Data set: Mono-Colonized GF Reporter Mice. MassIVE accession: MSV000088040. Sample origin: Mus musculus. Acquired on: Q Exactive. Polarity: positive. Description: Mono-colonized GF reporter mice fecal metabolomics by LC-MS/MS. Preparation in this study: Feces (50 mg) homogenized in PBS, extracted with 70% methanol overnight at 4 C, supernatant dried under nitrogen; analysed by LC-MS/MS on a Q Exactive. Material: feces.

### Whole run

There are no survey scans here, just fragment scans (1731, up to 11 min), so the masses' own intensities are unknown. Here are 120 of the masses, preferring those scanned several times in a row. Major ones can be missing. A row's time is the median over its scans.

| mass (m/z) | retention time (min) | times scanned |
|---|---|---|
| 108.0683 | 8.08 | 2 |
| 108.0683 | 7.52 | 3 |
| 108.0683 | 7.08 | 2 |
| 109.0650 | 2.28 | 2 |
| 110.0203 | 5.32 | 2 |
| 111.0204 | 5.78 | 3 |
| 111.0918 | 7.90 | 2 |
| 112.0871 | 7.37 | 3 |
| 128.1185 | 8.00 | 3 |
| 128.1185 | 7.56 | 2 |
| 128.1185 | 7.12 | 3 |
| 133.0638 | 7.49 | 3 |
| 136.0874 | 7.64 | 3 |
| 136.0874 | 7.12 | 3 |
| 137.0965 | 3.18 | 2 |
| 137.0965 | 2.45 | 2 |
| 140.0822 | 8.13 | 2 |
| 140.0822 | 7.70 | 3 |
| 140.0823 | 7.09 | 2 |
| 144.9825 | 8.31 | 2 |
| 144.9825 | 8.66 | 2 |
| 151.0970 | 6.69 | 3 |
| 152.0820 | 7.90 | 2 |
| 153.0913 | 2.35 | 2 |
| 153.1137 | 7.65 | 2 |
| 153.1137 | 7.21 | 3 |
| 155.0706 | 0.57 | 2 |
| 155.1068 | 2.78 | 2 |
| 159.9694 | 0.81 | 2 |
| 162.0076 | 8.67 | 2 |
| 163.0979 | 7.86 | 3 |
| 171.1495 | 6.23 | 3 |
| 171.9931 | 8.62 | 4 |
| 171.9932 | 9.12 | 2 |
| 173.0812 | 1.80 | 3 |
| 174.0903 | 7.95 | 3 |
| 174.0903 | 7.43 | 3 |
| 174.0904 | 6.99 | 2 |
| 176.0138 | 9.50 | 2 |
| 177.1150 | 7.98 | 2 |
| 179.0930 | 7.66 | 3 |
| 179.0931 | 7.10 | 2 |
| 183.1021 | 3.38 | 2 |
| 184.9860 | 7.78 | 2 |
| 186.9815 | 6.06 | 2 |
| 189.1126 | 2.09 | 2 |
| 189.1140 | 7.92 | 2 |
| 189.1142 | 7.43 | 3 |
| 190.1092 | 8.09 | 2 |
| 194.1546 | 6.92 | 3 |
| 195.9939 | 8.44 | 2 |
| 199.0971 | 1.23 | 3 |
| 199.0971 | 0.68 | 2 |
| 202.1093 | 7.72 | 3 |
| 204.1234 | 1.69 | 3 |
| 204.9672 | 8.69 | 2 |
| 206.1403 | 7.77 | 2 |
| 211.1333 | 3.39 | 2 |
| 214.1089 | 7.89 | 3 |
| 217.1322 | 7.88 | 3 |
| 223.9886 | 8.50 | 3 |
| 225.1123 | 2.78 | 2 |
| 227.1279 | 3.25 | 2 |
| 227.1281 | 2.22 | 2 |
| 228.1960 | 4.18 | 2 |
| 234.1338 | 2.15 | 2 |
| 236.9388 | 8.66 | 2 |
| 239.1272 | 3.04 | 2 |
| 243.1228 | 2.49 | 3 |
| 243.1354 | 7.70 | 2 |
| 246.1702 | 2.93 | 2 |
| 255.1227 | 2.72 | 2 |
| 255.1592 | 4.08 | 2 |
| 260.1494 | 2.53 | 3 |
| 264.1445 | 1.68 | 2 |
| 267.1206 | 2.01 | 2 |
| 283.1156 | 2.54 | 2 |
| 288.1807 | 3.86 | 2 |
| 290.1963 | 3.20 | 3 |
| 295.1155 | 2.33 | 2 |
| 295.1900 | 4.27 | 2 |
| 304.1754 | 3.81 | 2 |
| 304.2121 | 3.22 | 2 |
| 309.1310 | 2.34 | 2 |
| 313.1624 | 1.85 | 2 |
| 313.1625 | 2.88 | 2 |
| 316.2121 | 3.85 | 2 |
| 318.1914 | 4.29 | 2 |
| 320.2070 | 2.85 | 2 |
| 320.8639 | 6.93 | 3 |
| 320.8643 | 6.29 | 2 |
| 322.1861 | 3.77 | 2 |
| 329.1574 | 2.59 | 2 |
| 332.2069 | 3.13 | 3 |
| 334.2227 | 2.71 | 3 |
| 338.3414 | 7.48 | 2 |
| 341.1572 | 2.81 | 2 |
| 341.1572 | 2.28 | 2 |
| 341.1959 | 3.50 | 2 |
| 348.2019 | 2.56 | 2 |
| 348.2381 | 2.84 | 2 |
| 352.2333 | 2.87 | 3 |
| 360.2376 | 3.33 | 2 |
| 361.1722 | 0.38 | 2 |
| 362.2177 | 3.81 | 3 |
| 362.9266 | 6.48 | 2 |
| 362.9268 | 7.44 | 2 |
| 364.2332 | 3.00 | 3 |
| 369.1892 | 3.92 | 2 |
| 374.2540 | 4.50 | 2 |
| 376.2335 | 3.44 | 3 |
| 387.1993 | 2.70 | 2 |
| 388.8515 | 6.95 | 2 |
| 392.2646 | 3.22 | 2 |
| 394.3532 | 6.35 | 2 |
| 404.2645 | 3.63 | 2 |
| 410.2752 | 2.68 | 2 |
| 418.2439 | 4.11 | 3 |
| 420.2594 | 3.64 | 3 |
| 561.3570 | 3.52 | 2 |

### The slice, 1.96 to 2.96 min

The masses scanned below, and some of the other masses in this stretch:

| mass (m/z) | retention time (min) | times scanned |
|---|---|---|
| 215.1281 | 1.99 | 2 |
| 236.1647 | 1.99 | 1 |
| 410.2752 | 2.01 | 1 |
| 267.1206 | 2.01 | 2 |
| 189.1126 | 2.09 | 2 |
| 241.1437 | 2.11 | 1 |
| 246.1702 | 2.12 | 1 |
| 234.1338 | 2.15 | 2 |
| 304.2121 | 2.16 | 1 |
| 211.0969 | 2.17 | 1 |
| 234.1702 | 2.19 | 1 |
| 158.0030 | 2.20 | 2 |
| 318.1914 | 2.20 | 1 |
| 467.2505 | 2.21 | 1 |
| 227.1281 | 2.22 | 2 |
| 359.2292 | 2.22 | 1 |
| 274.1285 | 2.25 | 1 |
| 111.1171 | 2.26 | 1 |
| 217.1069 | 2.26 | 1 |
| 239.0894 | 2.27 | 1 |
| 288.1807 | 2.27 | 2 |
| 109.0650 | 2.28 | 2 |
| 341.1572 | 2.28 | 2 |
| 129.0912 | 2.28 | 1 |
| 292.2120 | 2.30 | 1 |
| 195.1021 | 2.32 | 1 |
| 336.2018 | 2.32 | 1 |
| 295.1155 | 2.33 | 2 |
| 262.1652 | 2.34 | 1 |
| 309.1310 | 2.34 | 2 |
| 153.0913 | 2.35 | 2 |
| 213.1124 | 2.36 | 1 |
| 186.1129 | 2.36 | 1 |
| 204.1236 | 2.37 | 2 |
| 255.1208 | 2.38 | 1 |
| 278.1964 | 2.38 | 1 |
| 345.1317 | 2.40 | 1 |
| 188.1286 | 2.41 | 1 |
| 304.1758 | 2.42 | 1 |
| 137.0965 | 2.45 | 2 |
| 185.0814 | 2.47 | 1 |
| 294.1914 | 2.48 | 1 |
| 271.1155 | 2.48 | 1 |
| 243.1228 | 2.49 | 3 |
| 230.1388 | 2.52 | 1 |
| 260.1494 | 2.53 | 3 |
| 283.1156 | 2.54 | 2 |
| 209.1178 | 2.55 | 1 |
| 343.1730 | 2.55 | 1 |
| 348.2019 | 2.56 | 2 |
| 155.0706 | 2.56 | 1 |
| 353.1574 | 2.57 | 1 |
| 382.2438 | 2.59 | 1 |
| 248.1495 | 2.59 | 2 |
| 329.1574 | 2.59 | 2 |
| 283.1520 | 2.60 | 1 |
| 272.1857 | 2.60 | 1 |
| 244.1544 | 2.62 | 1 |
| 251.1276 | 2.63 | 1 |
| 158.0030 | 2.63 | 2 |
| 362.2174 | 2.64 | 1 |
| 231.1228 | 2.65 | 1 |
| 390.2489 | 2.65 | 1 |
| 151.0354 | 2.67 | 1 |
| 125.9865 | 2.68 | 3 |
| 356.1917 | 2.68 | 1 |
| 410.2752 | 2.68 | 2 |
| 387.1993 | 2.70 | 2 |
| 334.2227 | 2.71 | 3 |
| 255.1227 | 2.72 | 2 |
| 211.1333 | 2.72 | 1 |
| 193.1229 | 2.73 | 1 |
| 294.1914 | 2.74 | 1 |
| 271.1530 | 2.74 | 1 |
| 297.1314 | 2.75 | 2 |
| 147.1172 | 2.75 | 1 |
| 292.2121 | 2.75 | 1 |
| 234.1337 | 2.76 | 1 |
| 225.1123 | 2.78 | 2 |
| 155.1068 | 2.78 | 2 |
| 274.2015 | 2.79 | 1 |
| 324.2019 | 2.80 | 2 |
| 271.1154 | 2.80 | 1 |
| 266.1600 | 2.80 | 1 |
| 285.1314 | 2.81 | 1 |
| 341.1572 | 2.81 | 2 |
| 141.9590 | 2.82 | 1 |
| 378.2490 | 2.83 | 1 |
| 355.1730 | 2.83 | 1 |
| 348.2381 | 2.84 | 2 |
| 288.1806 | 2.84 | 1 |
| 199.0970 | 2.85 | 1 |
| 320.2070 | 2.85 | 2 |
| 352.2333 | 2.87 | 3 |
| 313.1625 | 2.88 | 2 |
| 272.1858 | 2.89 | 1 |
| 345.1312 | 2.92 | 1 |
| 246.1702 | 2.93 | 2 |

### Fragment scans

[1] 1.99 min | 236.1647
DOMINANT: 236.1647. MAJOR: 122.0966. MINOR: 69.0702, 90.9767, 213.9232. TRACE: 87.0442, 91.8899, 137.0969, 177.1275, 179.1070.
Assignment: Ion formula C14H22NO2+; adduct and structure open. Estimated probability 1.00.
Ranked candidates for C14H22NO2 [M]+:
- 6-(2,4,6-trimethylpyridin-1-ium-1-yl)hexanoic acid, Cc1cc(C)[n+](CCCCCC(=O)O)c(C)c1 (0.13)
- CCc1ccc(C)[n+](CCCCCC(=O)O)c1 (in silico) (0.06)
- not listed (0.81)
Peak formulas, by exact mass:
- 69.0702: C5H9+
- 87.0442: C4H7O2+
- 122.0966: C8H12N+
- 137.0969: C9H13O+
- 177.1275: C12H17O+
- 179.1070: C11H15O2+
- 236.1647: precursor

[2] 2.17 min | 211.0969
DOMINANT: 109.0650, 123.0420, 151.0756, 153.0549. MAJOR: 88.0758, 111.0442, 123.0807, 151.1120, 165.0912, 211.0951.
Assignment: Ion formula C11H15O4+; adduct and structure open. Estimated probability 1.00.
Peak formulas, by exact mass:
- 109.0650: C7H9O+
- 111.0442: C6H7O2+
- 151.0756: C9H11O2+
- 153.0549: C8H9O3+
- 165.0912: C10H13O2+
- 211.0951: precursor

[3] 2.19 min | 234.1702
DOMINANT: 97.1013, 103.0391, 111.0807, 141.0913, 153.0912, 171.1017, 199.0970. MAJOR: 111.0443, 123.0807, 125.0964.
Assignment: C11H24NO4+; most likely C11H20O4 as [M+NH4]+. No structure assigned. Estimated probability 0.93.
Peak formulas, by exact mass:
- 97.1013: C7H13+
- 103.0391: C4H7O3+
- 111.0443: C6H7O2+
- 111.0807: C7H11O+
- 125.0964: C8H13O+
- 141.0913: C8H13O2+
- 153.0912: C9H13O2+
- 171.1017: C9H15O3+

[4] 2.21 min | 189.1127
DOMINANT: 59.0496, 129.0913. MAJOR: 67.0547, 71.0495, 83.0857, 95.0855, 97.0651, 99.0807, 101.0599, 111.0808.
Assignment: Ion formula C9H17O4+; adduct and structure open. Estimated probability 0.99.
Ranked candidates for C9H16O4 [M+H]+:
- 1-hydroperoxy-4,4-dimethyl-2,3-dioxabicyclo[3.3.1]nonane, CC1(C)OOC2(OO)CCCC1C2 (0.10)
- not listed (0.90)
Peak formulas, by exact mass:
- 59.0496: C3H7O+
- 67.0547: C5H7+
- 71.0495: C4H7O+
- 83.0857: C6H11+
- 95.0855: C7H11+
- 97.0651: C6H9O+
- 99.0807: C6H11O+
- 101.0599: C5H9O2+
- 111.0808: C7H11O+
- 129.0913: C7H13O2+

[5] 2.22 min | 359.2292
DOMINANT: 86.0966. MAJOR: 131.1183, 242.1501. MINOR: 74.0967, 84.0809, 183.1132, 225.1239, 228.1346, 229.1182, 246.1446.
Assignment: C16H31N4O5+; most likely C16H30N4O5 as [M+H]+. No structure assigned. Estimated probability 0.97. Likely class: Carboxylic acids and derivatives.
Ranked candidates for C16H30N4O5 [M+H]+:
- Ile-Gln-Val, CCC(C)C(N)C(=O)NC(CCC(N)=O)C(=O)NC(C(=O)O)C(C)C (0.19)
- Leu-Gln-Val, CC(C)CC(N)C(=O)NC(CCC(N)=O)C(=O)NC(C(=O)O)C(C)C (0.11)
- not listed (0.70)
Peak formulas, by exact mass:
- 74.0967: C4H12N+
- 84.0809: C5H10N+
- 86.0966: C5H12N+
- 131.1183: C6H15N2O+
- 183.1132: C9H15N2O2+
- 225.1239: C11H17N2O3+
- 228.1346: C10H18N3O3+
- 229.1182: C10H17N2O4+
- 242.1501: C11H20N3O3+
- 246.1446: C10H20N3O4+

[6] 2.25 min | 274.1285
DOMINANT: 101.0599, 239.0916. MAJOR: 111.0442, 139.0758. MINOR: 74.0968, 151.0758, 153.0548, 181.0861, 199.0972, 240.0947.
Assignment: Ion formula C12H20NO6+; adduct and structure open. Estimated probability 0.99.
Peak formulas, by exact mass:
- 101.0599: C5H9O2+
- 111.0442: C6H7O2+
- 139.0758: C8H11O2+
- 151.0758: C9H11O2+
- 153.0548: C8H9O3+
- 181.0861: C10H13O3+
- 199.0972: C10H15O4+
- 239.0916: C12H15O5+

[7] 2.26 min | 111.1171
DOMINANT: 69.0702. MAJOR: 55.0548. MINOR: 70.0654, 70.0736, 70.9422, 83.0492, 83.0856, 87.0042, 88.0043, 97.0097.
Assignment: Ion formula C8H15+; adduct and structure open. Estimated probability 0.99.
Peak formulas, by exact mass:
- 55.0548: C4H7+
- 69.0702: C5H9+
- 83.0856: C6H11+

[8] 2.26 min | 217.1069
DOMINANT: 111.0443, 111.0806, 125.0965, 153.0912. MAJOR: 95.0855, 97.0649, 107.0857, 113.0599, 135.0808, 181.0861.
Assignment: Ion formula C10H17O5+; adduct and structure open. Estimated probability 1.00.
Peak formulas, by exact mass:
- 95.0855: C7H11+
- 97.0649: C6H9O+
- 107.0857: C8H11+
- 111.0443: C6H7O2+
- 111.0806: C7H11O+
- 113.0599: C6H9O2+
- 125.0965: C8H13O+
- 135.0808: C9H11O+
- 153.0912: C9H13O2+
- 181.0861: C10H13O3+

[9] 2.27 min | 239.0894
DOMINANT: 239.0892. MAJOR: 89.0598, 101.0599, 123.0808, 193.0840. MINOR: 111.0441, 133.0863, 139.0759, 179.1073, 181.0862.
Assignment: Tentative composition C10H16NaO5+. A better scan would help confirm this. Estimated probability 0.73.
Peak formulas, by exact mass:
- 89.0598: C4H9O2+
- 101.0599: C5H9O2+
- 111.0441: C6H7O2+
- 133.0863: C6H13O3+
- 139.0759: C8H11O2+
- 181.0862: C10H13O3+
- 193.0840: C9H14NaO3+
- 239.0892: precursor

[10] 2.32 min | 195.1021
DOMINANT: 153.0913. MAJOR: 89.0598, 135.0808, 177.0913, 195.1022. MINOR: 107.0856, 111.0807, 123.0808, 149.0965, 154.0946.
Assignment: Ion formula C11H15O3+; adduct and structure open. Estimated probability 0.99.
Peak formulas, by exact mass:
- 107.0856: C8H11+
- 111.0807: C7H11O+
- 135.0808: C9H11O+
- 149.0965: C10H13O+
- 153.0913: C9H13O2+
- 177.0913: C11H13O2+
- 195.1022: precursor

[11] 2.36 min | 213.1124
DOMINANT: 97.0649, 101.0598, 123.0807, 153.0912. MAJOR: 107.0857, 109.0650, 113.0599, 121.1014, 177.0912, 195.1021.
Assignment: Ion formula C11H17O4+; adduct and structure open. Estimated probability 0.98.
Peak formulas, by exact mass:
- 97.0649: C6H9O+
- 101.0598: C5H9O2+
- 107.0857: C8H11+
- 109.0650: C7H9O+
- 113.0599: C6H9O2+
- 121.1014: C9H13+
- 153.0912: C9H13O2+
- 177.0912: C11H13O2+
- 195.1021: C11H15O3+

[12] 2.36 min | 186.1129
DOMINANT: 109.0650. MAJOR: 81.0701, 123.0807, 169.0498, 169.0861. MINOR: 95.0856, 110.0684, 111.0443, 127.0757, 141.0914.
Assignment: C9H16NO3+; most likely C9H12O3 as [M+NH4]+. No structure assigned. Estimated probability 0.94.
Ranked candidates for C9H12O3 [M+NH4]+:
- 3-methyl-2-(3-oxobutyl)-2H-furan-5-one, CC(=O)CCC1OC(=O)C=C1C (0.08)
- 3,5-dimethyl-5-(2-oxopropyl)furan-2-one, CC(=O)CC1(C)C=C(C)C(=O)O1 (0.03)
- not listed (0.89)
Peak formulas, by exact mass:
- 81.0701: C6H9+
- 95.0856: C7H11+
- 109.0650: C7H9O+
- 111.0443: C6H7O2+
- 127.0757: C7H11O2+
- 141.0914: C8H13O2+
- 169.0861: C9H13O3+

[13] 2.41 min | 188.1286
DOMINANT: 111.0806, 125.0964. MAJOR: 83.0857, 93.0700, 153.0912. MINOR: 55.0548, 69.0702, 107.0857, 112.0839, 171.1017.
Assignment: Ion formula C9H18NO3+; adduct and structure open. Estimated probability 1.00. Likely class: Lactones.
Peak formulas, by exact mass:
- 55.0548: C4H7+
- 69.0702: C5H9+
- 83.0857: C6H11+
- 93.0700: C7H9+
- 107.0857: C8H11+
- 111.0806: C7H11O+
- 125.0964: C8H13O+
- 153.0912: C9H13O2+
- 171.1017: C9H15O3+

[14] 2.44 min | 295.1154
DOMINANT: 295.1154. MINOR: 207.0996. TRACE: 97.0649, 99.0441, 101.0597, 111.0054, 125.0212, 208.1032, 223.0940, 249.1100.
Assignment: C13H20NaO6+; most likely C13H20O6 as [M+Na]+. No structure assigned. Estimated probability 0.94.
Peak formulas, by exact mass:
- 97.0649: C6H9O+
- 99.0441: C5H7O2+
- 101.0597: C5H9O2+
- 111.0054: C3H4NaO3+
- 125.0212: C4H6NaO3+
- 207.0996: C10H16NaO3+
- 223.0940: C10H16NaO4+
- 249.1100: C12H18NaO4+
- 295.1154: precursor

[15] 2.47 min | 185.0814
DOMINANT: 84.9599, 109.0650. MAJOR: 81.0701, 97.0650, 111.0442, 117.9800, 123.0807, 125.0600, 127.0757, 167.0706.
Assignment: C9H13O4+; most likely C9H12O4 as [M+H]+. No structure assigned. Estimated probability 0.79.
Peak formulas, by exact mass:
- 81.0701: C6H9+
- 97.0650: C6H9O+
- 109.0650: C7H9O+
- 111.0442: C6H7O2+
- 125.0600: C7H9O2+
- 127.0757: C7H11O2+
- 167.0706: C9H11O3+

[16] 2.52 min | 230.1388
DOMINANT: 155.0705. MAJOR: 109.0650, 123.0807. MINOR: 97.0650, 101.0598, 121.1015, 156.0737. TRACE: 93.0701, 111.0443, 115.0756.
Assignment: Ion formula C11H20NO4+; adduct and structure open. Estimated probability 1.00.
Peak formulas, by exact mass:
- 97.0650: C6H9O+
- 101.0598: C5H9O2+
- 109.0650: C7H9O+
- 121.1015: C9H13+
- 155.0705: C8H11O3+

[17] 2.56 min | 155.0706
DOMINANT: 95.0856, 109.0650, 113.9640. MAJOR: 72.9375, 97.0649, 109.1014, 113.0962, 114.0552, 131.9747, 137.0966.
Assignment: C8H11O3+; most likely C8H10O3 as [M+H]+. No structure assigned. Estimated probability 0.74.
Peak formulas, by exact mass:
- 97.0649: C6H9O+
- 109.0650: C7H9O+

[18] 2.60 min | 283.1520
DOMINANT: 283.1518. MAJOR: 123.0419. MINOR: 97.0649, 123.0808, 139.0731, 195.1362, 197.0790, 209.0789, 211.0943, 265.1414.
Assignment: C13H24NaO5+; most likely C13H24O5 as [M+Na]+. No structure assigned. Estimated probability 0.80.
Peak formulas, by exact mass:
- 97.0649: C6H9O+
- 123.0419: C5H8NaO2+
- 139.0731: C6H12NaO2+
- 195.1362: C10H20NaO2+
- 197.0790: C8H14NaO4+
- 209.0789: C9H14NaO4+
- 211.0943: C9H16NaO4+
- 265.1414: C13H22NaO4+
- 283.1518: precursor

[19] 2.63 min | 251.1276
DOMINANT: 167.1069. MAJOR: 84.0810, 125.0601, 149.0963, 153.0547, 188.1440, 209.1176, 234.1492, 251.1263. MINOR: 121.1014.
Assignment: Mass differences fit C2H2O to 209.1176. Low-mass fragments fit 153.0547 C8H9O3+, 149.0963 C10H13O+, 125.0601 C7H9O2+, 121.1014 C9H13+, 84.0810 C5H10N+. No confident formula. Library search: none.

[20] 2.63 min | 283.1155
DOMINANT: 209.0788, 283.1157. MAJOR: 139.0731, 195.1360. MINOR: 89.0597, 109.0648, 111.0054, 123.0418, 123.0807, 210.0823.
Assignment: C12H20NaO6+; most likely C12H20O6 as [M+Na]+. No structure assigned. Estimated probability 0.87.
Peak formulas, by exact mass:
- 89.0597: C4H9O2+
- 109.0648: C7H9O+
- 111.0054: C3H4NaO3+
- 123.0418: C5H8NaO2+
- 139.0731: C6H12NaO2+
- 195.1360: C10H20NaO2+
- 209.0788: C9H14NaO4+
- 283.1157: precursor

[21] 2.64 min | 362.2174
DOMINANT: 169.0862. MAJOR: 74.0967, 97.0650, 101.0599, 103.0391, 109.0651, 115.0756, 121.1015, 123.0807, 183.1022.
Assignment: Tentative composition C17H32NO7+. Estimated probability 0.80.
Peak formulas, by exact mass:
- 97.0650: C6H9O+
- 101.0599: C5H9O2+
- 103.0391: C4H7O3+
- 109.0651: C7H9O+
- 115.0756: C6H11O2+
- 121.1015: C9H13+
- 169.0862: C9H13O3+
- 183.1022: C10H15O3+

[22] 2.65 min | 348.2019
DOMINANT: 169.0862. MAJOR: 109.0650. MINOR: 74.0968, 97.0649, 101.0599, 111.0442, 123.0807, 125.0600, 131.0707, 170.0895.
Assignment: C16H30NO7+; most likely C16H26O7 as [M+NH4]+. No structure assigned. Estimated probability 0.77.
Peak formulas, by exact mass:
- 97.0649: C6H9O+
- 101.0599: C5H9O2+
- 109.0650: C7H9O+
- 111.0442: C6H7O2+
- 125.0600: C7H9O2+
- 131.0707: C6H11O3+
- 169.0862: C9H13O3+

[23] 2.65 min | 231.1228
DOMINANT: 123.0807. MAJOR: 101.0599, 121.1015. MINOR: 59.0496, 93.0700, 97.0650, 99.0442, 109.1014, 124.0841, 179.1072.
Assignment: Tentative composition C11H19O5+. Estimated probability 0.62.
Peak formulas, by exact mass:
- 59.0496: C3H7O+
- 93.0700: C7H9+
- 97.0650: C6H9O+
- 99.0442: C5H7O2+
- 101.0599: C5H9O2+
- 109.1014: C8H13+
- 121.1015: C9H13+

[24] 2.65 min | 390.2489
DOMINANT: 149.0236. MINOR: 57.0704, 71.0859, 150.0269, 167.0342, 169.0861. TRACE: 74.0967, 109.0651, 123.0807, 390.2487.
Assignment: Tentative composition C19H36NO7+. A better scan would help confirm this. Estimated probability 0.80.
Peak formulas, by exact mass:
- 57.0704: C4H9+
- 71.0859: C5H11+
- 149.0236: C8H5O3+
- 167.0342: C8H7O4+
- 169.0861: C9H13O3+
- 390.2487: precursor

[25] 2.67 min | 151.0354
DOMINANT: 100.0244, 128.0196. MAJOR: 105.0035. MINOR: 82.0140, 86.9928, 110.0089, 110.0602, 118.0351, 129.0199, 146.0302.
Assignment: Reads as magnesium adduct ion (MgC5H7N2O2+). Estimated probability 0.79.

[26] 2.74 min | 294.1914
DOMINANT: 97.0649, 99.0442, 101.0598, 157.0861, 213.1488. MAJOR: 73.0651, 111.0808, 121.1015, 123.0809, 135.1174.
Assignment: Tentative composition C13H28NO6+. Estimated probability 0.82.
Peak formulas, by exact mass:
- 73.0651: C4H9O+
- 97.0649: C6H9O+
- 99.0442: C5H7O2+
- 101.0598: C5H9O2+
- 111.0808: C7H11O+
- 121.1015: C9H13+
- 135.1174: C10H15+
- 157.0861: C8H13O3+
- 213.1488: C12H21O3+

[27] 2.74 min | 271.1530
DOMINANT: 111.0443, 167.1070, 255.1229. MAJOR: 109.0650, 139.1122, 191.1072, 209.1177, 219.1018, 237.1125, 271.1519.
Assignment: Low-mass fragments fit 139.1122 C9H15O+, 111.0443 C6H7O2+, 109.0650 C7H9O+. No confident formula. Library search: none.

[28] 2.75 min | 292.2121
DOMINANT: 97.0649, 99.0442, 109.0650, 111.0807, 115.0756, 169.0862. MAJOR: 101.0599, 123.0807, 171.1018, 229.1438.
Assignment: C14H30NO5+; most likely C14H26O5 as [M+NH4]+. No structure assigned. Estimated probability 0.75.
Peak formulas, by exact mass:
- 97.0649: C6H9O+
- 99.0442: C5H7O2+
- 101.0599: C5H9O2+
- 109.0650: C7H9O+
- 111.0807: C7H11O+
- 115.0756: C6H11O2+
- 229.1438: C12H21O4+

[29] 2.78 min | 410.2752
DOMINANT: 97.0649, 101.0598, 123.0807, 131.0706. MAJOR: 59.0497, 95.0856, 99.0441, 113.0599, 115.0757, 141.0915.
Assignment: C19H40NO8+; most likely C19H36O8 as [M+NH4]+. No structure assigned. Estimated probability 0.81.
Peak formulas, by exact mass:
- 59.0497: C3H7O+
- 95.0856: C7H11+
- 97.0649: C6H9O+
- 99.0441: C5H7O2+
- 101.0598: C5H9O2+
- 113.0599: C6H9O2+
- 115.0757: C6H11O2+
- 131.0706: C6H11O3+
- 141.0915: C8H13O2+

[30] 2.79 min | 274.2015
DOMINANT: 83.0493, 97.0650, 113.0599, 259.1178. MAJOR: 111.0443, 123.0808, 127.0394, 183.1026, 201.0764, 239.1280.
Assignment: Tentative composition C14H28NO4+. Estimated probability 0.65.
Peak formulas, by exact mass:
- 83.0493: C5H7O+
- 97.0650: C6H9O+
- 111.0443: C6H7O2+
- 113.0599: C6H9O2+
- 127.0394: C6H7O3+

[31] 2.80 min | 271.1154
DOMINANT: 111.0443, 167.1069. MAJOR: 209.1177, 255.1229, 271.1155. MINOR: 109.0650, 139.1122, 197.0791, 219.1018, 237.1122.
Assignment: C11H20NaO6+; most likely C11H20O6 as [M+Na]+. No structure assigned. A better scan would help confirm this. Estimated probability 0.71.
Peak formulas, by exact mass:
- 109.0650: C7H9O+
- 111.0443: C6H7O2+
- 139.1122: C9H15O+
- 167.1069: C10H15O2+
- 197.0791: C8H14NaO4+
- 271.1155: precursor

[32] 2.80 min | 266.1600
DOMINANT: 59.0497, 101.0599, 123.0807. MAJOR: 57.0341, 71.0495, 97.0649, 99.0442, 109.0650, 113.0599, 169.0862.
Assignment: Comes out with scan 31, and the two masses fit one molecule, C11H20O6, as [M+Na]+ there and [M+NH4]+ here. That would make the ion C11H24NO6+.
Peak formulas, by exact mass:
- 57.0341: C3H5O+
- 59.0497: C3H7O+
- 71.0495: C4H7O+
- 97.0649: C6H9O+
- 99.0442: C5H7O2+
- 101.0599: C5H9O2+
- 109.0650: C7H9O+
- 113.0599: C6H9O2+
- 169.0862: C9H13O3+

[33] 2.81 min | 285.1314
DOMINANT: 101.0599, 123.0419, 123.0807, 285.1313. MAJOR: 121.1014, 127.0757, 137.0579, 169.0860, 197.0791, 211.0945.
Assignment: Tentative composition C12H22NaO6+. A better scan would help confirm this. Estimated probability 0.69.
Peak formulas, by exact mass:
- 101.0599: C5H9O2+
- 121.1014: C9H13+
- 123.0419: C5H8NaO2+
- 127.0757: C7H11O2+
- 137.0579: C6H10NaO2+
- 169.0860: C9H13O3+
- 197.0791: C8H14NaO4+
- 211.0945: C9H16NaO4+
- 285.1313: precursor

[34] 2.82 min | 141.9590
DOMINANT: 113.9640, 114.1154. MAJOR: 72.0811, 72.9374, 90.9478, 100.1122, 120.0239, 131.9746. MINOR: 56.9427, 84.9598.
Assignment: Likely inorganic or metal-containing ion. Estimated probability 0.80.

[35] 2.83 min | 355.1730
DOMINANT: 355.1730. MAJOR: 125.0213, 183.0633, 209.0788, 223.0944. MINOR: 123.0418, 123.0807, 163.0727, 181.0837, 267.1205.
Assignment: C16H28NaO7+; most likely C16H28O7 as [M+Na]+. No structure assigned. Estimated probability 0.74.
Peak formulas, by exact mass:
- 123.0418: C5H8NaO2+
- 125.0213: C4H6NaO3+
- 163.0727: C8H12NaO2+
- 181.0837: C8H14NaO3+
- 183.0633: C7H12NaO4+
- 209.0788: C9H14NaO4+
- 223.0944: C10H16NaO4+
- 267.1205: C12H20NaO5+
- 355.1730: precursor

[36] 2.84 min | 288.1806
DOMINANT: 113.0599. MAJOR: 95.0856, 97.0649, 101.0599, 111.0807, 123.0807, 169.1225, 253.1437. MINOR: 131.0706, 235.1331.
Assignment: Tentative composition C14H26NO5+. A better scan would help confirm this. Estimated probability 0.77.
Peak formulas, by exact mass:
- 95.0856: C7H11+
- 97.0649: C6H9O+
- 101.0599: C5H9O2+
- 111.0807: C7H11O+
- 113.0599: C6H9O2+
- 131.0706: C6H11O3+
- 169.1225: C10H17O2+
- 235.1331: C14H19O3+
- 253.1437: C14H21O4+

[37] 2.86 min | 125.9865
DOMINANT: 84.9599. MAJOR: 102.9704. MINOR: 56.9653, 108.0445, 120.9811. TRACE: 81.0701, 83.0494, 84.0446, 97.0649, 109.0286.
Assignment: Reads as calcium adduct ion (CaC3H4NO2+). Estimated probability 0.65.

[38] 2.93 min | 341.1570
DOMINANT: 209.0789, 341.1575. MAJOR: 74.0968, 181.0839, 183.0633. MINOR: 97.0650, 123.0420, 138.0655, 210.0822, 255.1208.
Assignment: C15H26NaO7+; most likely C15H26O7 as [M+Na]+. No structure assigned. Estimated probability 0.79.
Peak formulas, by exact mass:
- 97.0650: C6H9O+
- 123.0420: C5H8NaO2+
- 181.0839: C8H14NaO3+
- 183.0633: C7H12NaO4+
- 209.0789: C9H14NaO4+
- 255.1208: C11H20NaO5+
- 341.1575: precursor

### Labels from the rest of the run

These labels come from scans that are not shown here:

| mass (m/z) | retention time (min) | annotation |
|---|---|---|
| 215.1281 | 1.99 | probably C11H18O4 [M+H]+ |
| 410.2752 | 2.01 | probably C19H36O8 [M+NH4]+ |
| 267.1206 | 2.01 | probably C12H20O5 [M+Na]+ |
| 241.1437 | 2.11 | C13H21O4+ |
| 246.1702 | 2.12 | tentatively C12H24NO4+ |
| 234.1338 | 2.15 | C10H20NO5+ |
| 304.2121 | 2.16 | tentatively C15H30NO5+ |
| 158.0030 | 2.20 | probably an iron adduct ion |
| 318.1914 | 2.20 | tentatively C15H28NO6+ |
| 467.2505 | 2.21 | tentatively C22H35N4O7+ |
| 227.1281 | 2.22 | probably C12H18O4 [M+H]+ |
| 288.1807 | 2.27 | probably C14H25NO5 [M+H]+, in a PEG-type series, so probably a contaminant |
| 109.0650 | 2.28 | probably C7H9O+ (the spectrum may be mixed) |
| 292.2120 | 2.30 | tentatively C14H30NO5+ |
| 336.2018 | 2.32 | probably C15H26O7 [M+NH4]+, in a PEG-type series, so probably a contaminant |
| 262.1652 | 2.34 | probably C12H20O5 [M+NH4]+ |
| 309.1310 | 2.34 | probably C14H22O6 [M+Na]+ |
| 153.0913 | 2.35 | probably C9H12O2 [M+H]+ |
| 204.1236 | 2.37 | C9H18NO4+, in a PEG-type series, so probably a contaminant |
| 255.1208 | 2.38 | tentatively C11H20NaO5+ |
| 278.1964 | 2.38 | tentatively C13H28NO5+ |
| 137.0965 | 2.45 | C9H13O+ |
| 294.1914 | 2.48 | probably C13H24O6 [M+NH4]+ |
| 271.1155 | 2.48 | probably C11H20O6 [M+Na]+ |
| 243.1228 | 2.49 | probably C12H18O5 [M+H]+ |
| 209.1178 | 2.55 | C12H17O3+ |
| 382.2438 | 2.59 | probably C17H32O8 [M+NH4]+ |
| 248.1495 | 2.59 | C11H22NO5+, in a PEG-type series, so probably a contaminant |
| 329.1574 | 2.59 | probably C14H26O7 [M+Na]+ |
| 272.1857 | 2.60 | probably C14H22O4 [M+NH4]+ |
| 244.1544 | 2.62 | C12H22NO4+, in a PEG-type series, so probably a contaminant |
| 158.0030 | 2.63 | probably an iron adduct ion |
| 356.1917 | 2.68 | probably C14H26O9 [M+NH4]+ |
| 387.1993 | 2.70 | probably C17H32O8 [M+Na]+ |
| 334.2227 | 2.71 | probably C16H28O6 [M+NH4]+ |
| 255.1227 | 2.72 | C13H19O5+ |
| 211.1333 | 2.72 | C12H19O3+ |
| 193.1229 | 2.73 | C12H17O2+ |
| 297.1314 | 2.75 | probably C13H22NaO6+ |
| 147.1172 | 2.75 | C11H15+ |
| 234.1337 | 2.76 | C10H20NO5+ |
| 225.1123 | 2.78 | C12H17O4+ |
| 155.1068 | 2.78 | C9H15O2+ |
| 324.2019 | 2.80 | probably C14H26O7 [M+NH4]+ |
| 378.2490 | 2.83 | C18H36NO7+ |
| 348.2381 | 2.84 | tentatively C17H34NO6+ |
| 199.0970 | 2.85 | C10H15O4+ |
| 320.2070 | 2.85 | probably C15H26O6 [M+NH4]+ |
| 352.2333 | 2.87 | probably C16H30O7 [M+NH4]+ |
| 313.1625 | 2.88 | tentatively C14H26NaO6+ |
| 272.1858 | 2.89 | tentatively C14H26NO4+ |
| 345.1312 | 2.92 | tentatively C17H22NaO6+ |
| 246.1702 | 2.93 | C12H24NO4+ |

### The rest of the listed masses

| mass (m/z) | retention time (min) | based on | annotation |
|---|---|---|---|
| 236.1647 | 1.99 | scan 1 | C14H22NO2+ |
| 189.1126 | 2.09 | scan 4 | C9H17O4+ |
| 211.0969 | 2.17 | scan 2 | C11H15O4+ |
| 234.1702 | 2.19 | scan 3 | probably C11H20O4 [M+NH4]+ |
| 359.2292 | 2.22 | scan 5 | probably C16H30N4O5 [M+H]+ |
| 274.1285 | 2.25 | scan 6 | C12H20NO6+ |
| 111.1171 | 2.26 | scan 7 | C8H15+ |
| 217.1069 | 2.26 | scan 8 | C10H17O5+ |
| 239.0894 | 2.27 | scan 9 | tentatively C10H16NaO5+ |
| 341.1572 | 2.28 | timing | probably [M+Na]+ of the molecule that gives 336.2018 (C15H26O7), in a PEG-type series, so probably a contaminant |
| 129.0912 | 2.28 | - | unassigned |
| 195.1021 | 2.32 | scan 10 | C11H15O3+ |
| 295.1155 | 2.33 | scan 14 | probably C13H20O6 [M+Na]+ |
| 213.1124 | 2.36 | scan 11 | C11H17O4+ |
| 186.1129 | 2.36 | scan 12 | probably C9H12O3 [M+NH4]+ |
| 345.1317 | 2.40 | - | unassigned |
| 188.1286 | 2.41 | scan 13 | C9H18NO3+ |
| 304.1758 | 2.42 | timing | probably [M+NH4]+ of the molecule that gives 309.1310 (C14H22O6) |
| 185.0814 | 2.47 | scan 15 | probably C9H12O4 [M+H]+ |
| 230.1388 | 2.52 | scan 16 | C11H20NO4+ |
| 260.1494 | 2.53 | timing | probably [M+NH4]+ of the molecule that gives 243.1228 (C12H18O5) |
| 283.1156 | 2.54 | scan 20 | probably C12H20O6 [M+Na]+ |
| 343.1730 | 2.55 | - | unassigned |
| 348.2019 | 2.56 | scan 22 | probably C16H26O7 [M+NH4]+ |
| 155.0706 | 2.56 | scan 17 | probably C8H10O3 [M+H]+ |
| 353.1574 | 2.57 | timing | probably [M+Na]+ of the molecule that gives 348.2019 (C16H26O7) |
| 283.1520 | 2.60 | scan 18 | probably C13H24O5 [M+Na]+ |
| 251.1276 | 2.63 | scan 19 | unassigned |
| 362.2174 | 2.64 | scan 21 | tentatively C17H32NO7+ |
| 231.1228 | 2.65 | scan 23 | tentatively C11H19O5+ |
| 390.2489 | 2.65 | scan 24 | tentatively C19H36NO7+ |
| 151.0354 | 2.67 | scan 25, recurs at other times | probably a magnesium adduct ion (perhaps background, or a peak's tail) |
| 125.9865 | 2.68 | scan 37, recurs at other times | probably a calcium adduct ion (perhaps background, or a peak's tail) |
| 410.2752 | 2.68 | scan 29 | probably C19H36O8 [M+NH4]+ |
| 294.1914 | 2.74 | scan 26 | tentatively C13H28NO6+ |
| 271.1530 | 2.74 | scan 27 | unassigned |
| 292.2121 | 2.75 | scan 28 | probably C14H26O5 [M+NH4]+ |
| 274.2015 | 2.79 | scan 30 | tentatively C14H28NO4+ |
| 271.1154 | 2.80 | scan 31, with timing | probably [M+Na]+ of the molecule that gives 266.1600 (C11H20O6) |
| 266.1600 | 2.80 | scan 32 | probably C11H20O6 [M+NH4]+ |
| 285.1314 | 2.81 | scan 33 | tentatively C12H22NaO6+ |
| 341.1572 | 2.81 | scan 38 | probably C15H26O7 [M+Na]+ |
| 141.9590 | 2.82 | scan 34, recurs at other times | probably an inorganic or metal-containing ion (perhaps background, or a peak's tail) |
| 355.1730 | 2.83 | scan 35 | probably C16H28O7 [M+Na]+ |
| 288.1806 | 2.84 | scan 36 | tentatively C14H26NO5+, in a PEG-type series, so probably a contaminant |

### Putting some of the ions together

- At 2.32 min, 2 masses probably come from one molecule, C15H26O7, in a PEG-type series, so probably a contaminant: 336.2018 [M+NH4]+ and 341.1572 [M+Na]+.
- At 2.34 min, 2 masses probably come from one molecule, C14H22O6: 309.1310 [M+Na]+ and 304.1758 [M+NH4]+.
- At 2.49 min, 2 masses probably come from one molecule, C12H18O5: 243.1228 [M+H]+ and 260.1494 [M+NH4]+.
- At 2.56 min, 2 masses probably come from one molecule, C16H26O7: 348.2019 [M+NH4]+ and 353.1574 [M+Na]+.
- At 2.80 min, 2 masses probably come from one molecule, C11H20O6: 266.1600 [M+NH4]+ and 271.1154 [M+Na]+.